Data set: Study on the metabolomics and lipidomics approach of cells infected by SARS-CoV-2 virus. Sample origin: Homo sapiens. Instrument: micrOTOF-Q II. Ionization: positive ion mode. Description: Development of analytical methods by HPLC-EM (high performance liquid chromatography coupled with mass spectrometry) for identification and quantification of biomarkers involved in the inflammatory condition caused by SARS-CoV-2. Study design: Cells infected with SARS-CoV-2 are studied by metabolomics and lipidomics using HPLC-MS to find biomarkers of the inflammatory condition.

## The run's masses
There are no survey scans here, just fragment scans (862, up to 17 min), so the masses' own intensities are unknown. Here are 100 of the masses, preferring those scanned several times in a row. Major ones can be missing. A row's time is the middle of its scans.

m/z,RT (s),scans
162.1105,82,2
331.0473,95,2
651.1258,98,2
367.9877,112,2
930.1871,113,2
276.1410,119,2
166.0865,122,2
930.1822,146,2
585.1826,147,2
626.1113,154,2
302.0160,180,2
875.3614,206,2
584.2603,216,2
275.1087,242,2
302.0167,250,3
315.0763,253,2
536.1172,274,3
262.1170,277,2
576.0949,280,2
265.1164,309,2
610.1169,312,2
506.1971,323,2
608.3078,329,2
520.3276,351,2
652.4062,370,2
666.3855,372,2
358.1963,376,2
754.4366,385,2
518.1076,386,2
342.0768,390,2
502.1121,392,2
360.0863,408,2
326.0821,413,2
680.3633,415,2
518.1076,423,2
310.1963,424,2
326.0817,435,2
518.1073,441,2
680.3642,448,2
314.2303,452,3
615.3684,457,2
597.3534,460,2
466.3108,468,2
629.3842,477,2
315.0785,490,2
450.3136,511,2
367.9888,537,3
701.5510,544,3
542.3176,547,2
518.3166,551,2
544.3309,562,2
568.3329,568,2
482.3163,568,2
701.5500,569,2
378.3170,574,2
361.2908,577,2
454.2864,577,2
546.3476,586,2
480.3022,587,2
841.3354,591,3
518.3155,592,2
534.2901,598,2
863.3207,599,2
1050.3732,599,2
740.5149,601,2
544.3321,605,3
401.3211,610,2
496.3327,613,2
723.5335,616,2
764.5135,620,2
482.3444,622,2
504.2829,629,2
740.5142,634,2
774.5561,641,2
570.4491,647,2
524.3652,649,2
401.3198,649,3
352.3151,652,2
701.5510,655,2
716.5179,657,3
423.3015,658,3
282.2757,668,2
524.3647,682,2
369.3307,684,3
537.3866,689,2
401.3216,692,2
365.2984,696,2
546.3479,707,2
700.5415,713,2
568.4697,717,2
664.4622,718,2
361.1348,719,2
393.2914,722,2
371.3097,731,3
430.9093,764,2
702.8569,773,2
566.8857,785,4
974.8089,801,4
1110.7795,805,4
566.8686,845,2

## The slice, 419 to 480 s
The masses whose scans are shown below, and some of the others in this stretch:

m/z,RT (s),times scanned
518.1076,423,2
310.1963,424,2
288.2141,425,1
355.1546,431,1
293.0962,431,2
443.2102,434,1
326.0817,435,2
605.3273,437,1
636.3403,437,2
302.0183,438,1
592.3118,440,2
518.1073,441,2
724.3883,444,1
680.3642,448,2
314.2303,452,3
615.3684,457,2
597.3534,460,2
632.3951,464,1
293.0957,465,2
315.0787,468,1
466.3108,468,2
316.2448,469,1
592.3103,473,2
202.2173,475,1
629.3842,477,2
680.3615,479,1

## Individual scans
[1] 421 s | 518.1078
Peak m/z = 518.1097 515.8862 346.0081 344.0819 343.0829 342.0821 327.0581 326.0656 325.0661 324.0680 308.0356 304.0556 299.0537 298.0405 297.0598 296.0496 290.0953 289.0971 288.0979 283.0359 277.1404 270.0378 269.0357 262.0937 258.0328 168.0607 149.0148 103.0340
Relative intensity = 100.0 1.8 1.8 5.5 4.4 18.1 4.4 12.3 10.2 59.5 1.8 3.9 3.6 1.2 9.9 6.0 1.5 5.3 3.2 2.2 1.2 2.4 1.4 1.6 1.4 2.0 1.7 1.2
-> Tentatively 1-hydroxymidazolam beta-glucuronide, O=C(O)C1OC(OCc2ncc3n2-c2ccc(Cl)cc2C(c2ccccc2F)=NC3)C(O)C(O)C1O or a related isomer (C24H21ClFN3O7, [M+H]+). Likely class: Benzodiazepines.
Peaks:
- 324.0680 = C18H12ClFN3+ (C6H10O7 lost)
- 518.1097 = C24H22ClFN3O7+ precursor

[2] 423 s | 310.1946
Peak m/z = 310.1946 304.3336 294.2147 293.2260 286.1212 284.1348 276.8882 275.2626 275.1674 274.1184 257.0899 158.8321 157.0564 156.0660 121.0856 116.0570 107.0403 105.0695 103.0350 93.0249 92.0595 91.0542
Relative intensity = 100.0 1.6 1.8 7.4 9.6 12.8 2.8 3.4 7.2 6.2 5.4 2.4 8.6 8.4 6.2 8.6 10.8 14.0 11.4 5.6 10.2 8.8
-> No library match. Formula: undetermined. Low-mass fragments fit 105.0695 C8H9+, 91.0542 C7H7+. Commonly read as 91.0542 (benzyl or tropylium), though other structures fit.

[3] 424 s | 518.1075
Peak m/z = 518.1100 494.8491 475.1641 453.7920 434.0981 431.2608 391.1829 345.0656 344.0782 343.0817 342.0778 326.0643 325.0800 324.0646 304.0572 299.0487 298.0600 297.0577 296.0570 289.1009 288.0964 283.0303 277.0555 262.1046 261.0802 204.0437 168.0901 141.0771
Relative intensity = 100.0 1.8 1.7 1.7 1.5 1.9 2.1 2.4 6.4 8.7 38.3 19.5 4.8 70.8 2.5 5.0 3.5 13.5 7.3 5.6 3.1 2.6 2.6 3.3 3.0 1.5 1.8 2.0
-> Tentatively 1-hydroxymidazolam beta-glucuronide, O=C(O)C1OC(OCc2ncc3n2-c2ccc(Cl)cc2C(c2ccccc2F)=NC3)C(O)C(O)C1O or a related isomer (C24H21ClFN3O7, [M+H]+). Likely class: Benzodiazepines. A better scan would help confirm this.
Peaks:
- 297.0577 = C17H11ClFN2+
- 342.0778 = C18H14ClFN3O+ (C6H8O6 lost)
- 518.1100 = C24H22ClFN3O7+ precursor

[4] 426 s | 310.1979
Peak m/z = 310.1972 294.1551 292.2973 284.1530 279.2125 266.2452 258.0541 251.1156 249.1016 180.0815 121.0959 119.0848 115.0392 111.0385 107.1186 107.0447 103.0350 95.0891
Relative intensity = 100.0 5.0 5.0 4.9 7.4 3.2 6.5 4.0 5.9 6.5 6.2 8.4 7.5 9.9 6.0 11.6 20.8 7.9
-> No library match. Formula: undetermined. Low-mass fragments fit 121.0959 C4H13N2O2+, 115.0392 C5H7O3+.

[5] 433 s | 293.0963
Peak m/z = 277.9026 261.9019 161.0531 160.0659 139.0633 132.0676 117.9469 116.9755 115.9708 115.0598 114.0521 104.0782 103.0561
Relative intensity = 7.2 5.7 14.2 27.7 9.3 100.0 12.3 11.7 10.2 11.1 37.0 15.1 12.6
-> Ion formula C10H17N2O8+; adduct and structure open. A better scan would help confirm this.

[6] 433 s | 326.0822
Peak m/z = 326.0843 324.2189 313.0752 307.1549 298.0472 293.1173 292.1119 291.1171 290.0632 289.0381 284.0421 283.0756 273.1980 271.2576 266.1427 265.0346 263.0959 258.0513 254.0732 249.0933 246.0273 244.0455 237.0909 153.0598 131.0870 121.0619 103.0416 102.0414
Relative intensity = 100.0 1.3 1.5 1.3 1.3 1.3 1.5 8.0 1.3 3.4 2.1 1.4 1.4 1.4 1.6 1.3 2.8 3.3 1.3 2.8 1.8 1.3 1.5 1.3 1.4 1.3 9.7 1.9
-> Tentatively Midazolam, Cc1ncc2n1-c1ccc(Cl)cc1C(c1ccccc1F)=NC2 (C18H13ClFN3, [M+H]+).

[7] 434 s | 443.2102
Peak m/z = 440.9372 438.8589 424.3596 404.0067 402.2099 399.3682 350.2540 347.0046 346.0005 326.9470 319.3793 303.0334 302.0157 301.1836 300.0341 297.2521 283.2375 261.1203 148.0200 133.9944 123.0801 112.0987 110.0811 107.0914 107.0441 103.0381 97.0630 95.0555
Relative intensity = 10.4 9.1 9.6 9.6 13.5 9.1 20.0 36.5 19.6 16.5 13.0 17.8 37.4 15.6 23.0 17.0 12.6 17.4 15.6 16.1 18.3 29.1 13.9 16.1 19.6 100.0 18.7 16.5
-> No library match. Formula: undetermined. Low-mass fragments fit 123.0801 C8H11O+, 103.0381 C4H7O3+.

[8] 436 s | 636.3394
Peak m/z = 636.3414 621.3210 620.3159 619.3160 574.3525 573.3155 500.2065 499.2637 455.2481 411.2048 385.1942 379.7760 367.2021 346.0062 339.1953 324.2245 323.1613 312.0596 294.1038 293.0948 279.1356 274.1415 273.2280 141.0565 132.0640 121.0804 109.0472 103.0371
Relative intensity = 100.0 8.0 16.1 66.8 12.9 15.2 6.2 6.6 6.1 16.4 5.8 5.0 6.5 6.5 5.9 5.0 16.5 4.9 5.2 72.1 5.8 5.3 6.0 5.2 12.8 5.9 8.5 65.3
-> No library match. Formula: undetermined. Neutral losses: NH3 to 619.3160. Low-mass fragments fit 132.0640 C5H10NO3+.

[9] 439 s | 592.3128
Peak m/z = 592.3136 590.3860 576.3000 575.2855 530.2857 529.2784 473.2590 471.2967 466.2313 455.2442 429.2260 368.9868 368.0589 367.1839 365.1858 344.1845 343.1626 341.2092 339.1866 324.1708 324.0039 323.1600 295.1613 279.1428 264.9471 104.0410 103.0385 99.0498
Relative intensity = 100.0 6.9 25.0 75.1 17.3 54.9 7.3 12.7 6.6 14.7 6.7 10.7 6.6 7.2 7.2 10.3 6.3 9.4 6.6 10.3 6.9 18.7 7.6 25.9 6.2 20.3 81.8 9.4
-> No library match. Formula: undetermined. Neutral losses: NH3 to 575.2855. Low-mass fragments fit 103.0385 C4H7O3+.

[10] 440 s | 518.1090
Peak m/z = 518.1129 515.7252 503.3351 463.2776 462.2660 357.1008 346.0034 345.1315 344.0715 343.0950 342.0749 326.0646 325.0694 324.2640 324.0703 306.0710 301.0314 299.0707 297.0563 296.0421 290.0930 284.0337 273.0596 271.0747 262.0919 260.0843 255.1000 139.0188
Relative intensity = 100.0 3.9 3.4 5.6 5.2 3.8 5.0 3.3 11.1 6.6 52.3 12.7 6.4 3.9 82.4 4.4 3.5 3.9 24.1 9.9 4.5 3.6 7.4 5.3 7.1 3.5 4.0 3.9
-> Ion formula probably C24H22ClFN3O7+. Likely class: Benzodiazepines.
Ranked candidates for C24H21ClFN3O7 [M+H]+:
- 1-hydroxymidazolam beta-glucuronide, O=C(O)C1OC(OCc2ncc3n2-c2ccc(Cl)cc2C(c2ccccc2F)=NC3)C(O)C(O)C1O (38%)
- O=C(O)C1OC(OCc2cnc3n2-c2ccc(Cl)cc2C(c2ccccc2F)=NC3)C(O)C(O)C1O (8%)
- 4-hydroxymidazolam beta-glucuronide, Cc1ncc2n1-c1ccc(Cl)cc1C(c1ccccc1F)=NC2OC1OC(C(=O)O)C(O)C(O)C1O (7%)
- something else (47%)
Peaks:
- 139.0188 = C7H4FO2+
- 262.0919 = C10H16NO7+
- 297.0563 = C17H11ClFN2+
- 299.0707 = C17H12FO4+
- 301.0314 = C15H9O7+
- 344.0715 = C21H11FNO3+
- 345.1315 = C19H21O6+ (C5HClFN3O lost)
- 518.1129 = C24H22ClFN3O7+ precursor

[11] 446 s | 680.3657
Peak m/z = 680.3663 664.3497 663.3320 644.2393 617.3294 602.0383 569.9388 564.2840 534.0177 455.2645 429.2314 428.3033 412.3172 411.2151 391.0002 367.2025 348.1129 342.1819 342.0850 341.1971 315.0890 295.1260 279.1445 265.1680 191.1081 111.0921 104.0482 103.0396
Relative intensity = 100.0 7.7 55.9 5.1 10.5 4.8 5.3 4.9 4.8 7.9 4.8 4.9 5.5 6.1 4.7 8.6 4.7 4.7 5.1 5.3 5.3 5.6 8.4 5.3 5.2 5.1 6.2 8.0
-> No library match. Formula: undetermined. Low-mass fragments fit 111.0921 C6H11N2+, 104.0482 C7H6N+.

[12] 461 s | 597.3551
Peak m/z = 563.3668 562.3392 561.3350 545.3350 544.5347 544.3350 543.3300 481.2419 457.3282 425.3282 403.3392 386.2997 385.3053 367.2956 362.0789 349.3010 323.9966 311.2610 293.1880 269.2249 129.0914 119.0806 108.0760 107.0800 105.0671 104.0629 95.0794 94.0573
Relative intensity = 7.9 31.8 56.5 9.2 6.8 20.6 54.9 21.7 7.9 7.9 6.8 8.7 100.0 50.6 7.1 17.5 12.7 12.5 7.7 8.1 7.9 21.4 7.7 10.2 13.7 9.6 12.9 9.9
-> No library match. Formula: undetermined. Neutral losses: 2 H2O to 561.3350. Low-mass fragments fit 119.0806 C4H11N2O2+, 107.0800 C3H11N2O2+.

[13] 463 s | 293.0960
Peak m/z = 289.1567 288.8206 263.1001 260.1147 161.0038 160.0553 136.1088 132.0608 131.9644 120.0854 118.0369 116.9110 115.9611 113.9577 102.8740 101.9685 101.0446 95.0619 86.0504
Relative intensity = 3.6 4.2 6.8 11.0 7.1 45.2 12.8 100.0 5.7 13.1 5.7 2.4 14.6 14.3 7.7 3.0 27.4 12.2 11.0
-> Ion formula C10H17N2O8+; adduct and structure open. A better scan would help confirm this. Some main peaks are unassigned, so the spectrum may be mixed.

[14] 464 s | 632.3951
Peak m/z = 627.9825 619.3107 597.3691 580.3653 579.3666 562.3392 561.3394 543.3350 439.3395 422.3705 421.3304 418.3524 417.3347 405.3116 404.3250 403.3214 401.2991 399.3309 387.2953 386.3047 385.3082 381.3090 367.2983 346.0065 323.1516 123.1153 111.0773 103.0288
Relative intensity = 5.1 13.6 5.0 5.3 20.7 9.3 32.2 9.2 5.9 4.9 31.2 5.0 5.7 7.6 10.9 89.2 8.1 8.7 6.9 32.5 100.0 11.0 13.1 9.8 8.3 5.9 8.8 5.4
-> Ion formula probably C32H58NO11+.

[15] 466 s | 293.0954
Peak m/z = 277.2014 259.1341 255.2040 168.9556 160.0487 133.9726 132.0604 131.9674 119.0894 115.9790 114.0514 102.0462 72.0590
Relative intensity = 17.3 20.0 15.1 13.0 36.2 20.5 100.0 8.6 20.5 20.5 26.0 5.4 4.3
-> Ion formula probably C10H17N2O8+. Some main peaks are unassigned, so the spectrum may be mixed.

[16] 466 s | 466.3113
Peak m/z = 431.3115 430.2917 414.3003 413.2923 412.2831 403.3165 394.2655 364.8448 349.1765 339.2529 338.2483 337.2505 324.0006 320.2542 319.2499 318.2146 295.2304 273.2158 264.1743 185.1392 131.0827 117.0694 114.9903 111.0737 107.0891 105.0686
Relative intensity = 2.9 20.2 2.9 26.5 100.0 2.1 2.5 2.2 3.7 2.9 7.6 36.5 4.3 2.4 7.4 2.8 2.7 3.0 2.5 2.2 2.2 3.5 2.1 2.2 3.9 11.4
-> Tentatively glycocholic acid, CC(CCC(=O)NCC(=O)O)C1CCC2C3C(O)CC4CC(O)CCC4(C)C3CC(O)C12C (C26H43NO6, [M+H]+). Likely class: Steroids and steroid derivatives.
Ranked candidates for C26H43NO6 [M+H]+:
- glycocholic acid, CC(CCC(=O)NCC(=O)O)C1CCC2C3C(O)CC4CC(O)CCC4(C)C3CC(O)C12C (55%)
- CC(CCC(=O)NCC(=O)O)C1CCC2C3(O)CCC4CC(O)CCC4(C)C3CC(O)C12C (12%)
- something else (33%)
Peaks:
- 105.0686 = C8H9+
- 337.2505 = C24H33O+
- 412.2831 = C26H38NO3+ (3 H2O lost)
- 413.2923 = C26H39NO3+•
- 430.2917 = C26H40NO4+ (2 H2O lost)

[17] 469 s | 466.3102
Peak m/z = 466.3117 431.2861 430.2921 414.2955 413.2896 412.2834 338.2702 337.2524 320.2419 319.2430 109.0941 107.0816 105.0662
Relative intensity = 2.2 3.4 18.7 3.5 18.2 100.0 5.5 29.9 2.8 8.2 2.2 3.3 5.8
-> Tentatively glycocholic acid, CC(CCC(=O)NCC(=O)O)C1CCC2C3C(O)CC4CC(O)CCC4(C)C3CC(O)C12C (C26H43NO6, [M+H]+). Likely class: Steroids and steroid derivatives.
Ranked candidates for C26H43NO6 [M+H]+:
- glycocholic acid, CC(CCC(=O)NCC(=O)O)C1CCC2C3C(O)CC4CC(O)CCC4(C)C3CC(O)C12C (57%)
- CC(CCC(=O)NCC(=O)O)C1CCC2C3(O)CCC4CC(O)CCC4(C)C3CC(O)C12C (12%)
- something else (31%)
Peaks:
- 337.2524 = C24H33O+
- 412.2834 = C26H38NO3+ (3 H2O lost)
- 430.2921 = C26H40NO4+ (2 H2O lost)
- 466.3117 = C26H44NO6+ precursor

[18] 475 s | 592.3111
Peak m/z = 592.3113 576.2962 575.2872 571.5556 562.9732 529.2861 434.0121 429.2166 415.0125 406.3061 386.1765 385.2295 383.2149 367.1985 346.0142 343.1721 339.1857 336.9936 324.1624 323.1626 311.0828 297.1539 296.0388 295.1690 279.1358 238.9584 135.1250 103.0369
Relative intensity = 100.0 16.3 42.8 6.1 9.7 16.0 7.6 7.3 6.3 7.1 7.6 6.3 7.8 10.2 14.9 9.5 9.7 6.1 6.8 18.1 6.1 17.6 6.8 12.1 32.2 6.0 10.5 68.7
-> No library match. Formula: undetermined. Neutral losses: NH3 to 575.2872.

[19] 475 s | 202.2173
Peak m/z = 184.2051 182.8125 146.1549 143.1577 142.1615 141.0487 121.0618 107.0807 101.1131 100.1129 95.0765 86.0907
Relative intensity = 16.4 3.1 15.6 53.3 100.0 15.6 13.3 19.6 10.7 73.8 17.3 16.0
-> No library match. Formula: undetermined. Neutral losses: C4H8 to 146.1549.

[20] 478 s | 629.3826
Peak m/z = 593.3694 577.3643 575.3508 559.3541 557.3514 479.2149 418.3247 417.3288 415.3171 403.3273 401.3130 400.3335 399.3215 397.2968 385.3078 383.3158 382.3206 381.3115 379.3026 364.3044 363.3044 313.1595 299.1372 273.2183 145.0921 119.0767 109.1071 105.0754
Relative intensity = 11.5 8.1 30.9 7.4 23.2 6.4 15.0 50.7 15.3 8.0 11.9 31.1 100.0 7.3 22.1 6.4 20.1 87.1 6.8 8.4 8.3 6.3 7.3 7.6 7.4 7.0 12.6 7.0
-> Ion formula probably C33H57O11+. Likely class: Steroids and steroid derivatives.
Peaks:
- 273.2183 = C19H29O+
- 379.3026 = C20H43O6+
- 382.3206 = C27H42O+•
- 385.3078 = C26H41O2+
- 399.3215 = C27H43O2+
- 400.3335 = C27H44O2+•
- 415.3171 = C27H43O3+
- 575.3508 = C33H51O8+ (3 H2O lost)

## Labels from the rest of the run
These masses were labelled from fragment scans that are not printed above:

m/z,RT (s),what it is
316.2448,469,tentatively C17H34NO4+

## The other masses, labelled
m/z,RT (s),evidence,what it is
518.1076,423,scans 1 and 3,"tentatively 1-hydroxymidazolam beta-glucuronide or an isomer, C24H21ClFN3O7 [M+H]+"
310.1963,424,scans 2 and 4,unknown
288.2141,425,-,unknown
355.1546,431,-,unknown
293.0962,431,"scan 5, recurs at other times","probably C10H17N2O8+ (perhaps background, or a peak's tail)"
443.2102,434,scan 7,unknown
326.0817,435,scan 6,"tentatively Midazolam, C18H13ClFN3 [M+H]+"
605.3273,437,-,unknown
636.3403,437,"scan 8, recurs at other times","unknown (perhaps background, or a peak's tail)"
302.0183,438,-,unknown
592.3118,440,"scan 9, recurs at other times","unknown (perhaps background, or a peak's tail)"
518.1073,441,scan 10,tentatively C24H22ClFN3O7+
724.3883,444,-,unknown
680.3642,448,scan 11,unknown
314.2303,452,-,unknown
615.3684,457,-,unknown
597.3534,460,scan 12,unknown
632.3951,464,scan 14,tentatively C32H58NO11+
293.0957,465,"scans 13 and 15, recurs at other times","probably C10H17N2O8+ (the spectrum may be mixed) (perhaps background, or a peak's tail)"
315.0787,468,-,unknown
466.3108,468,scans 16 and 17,"tentatively glycocholic acid, C26H43NO6 [M+H]+"
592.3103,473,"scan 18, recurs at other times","unknown (perhaps background, or a peak's tail)"
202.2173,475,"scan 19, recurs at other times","unknown (perhaps background, or a peak's tail)"
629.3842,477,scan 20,tentatively C33H57O11+
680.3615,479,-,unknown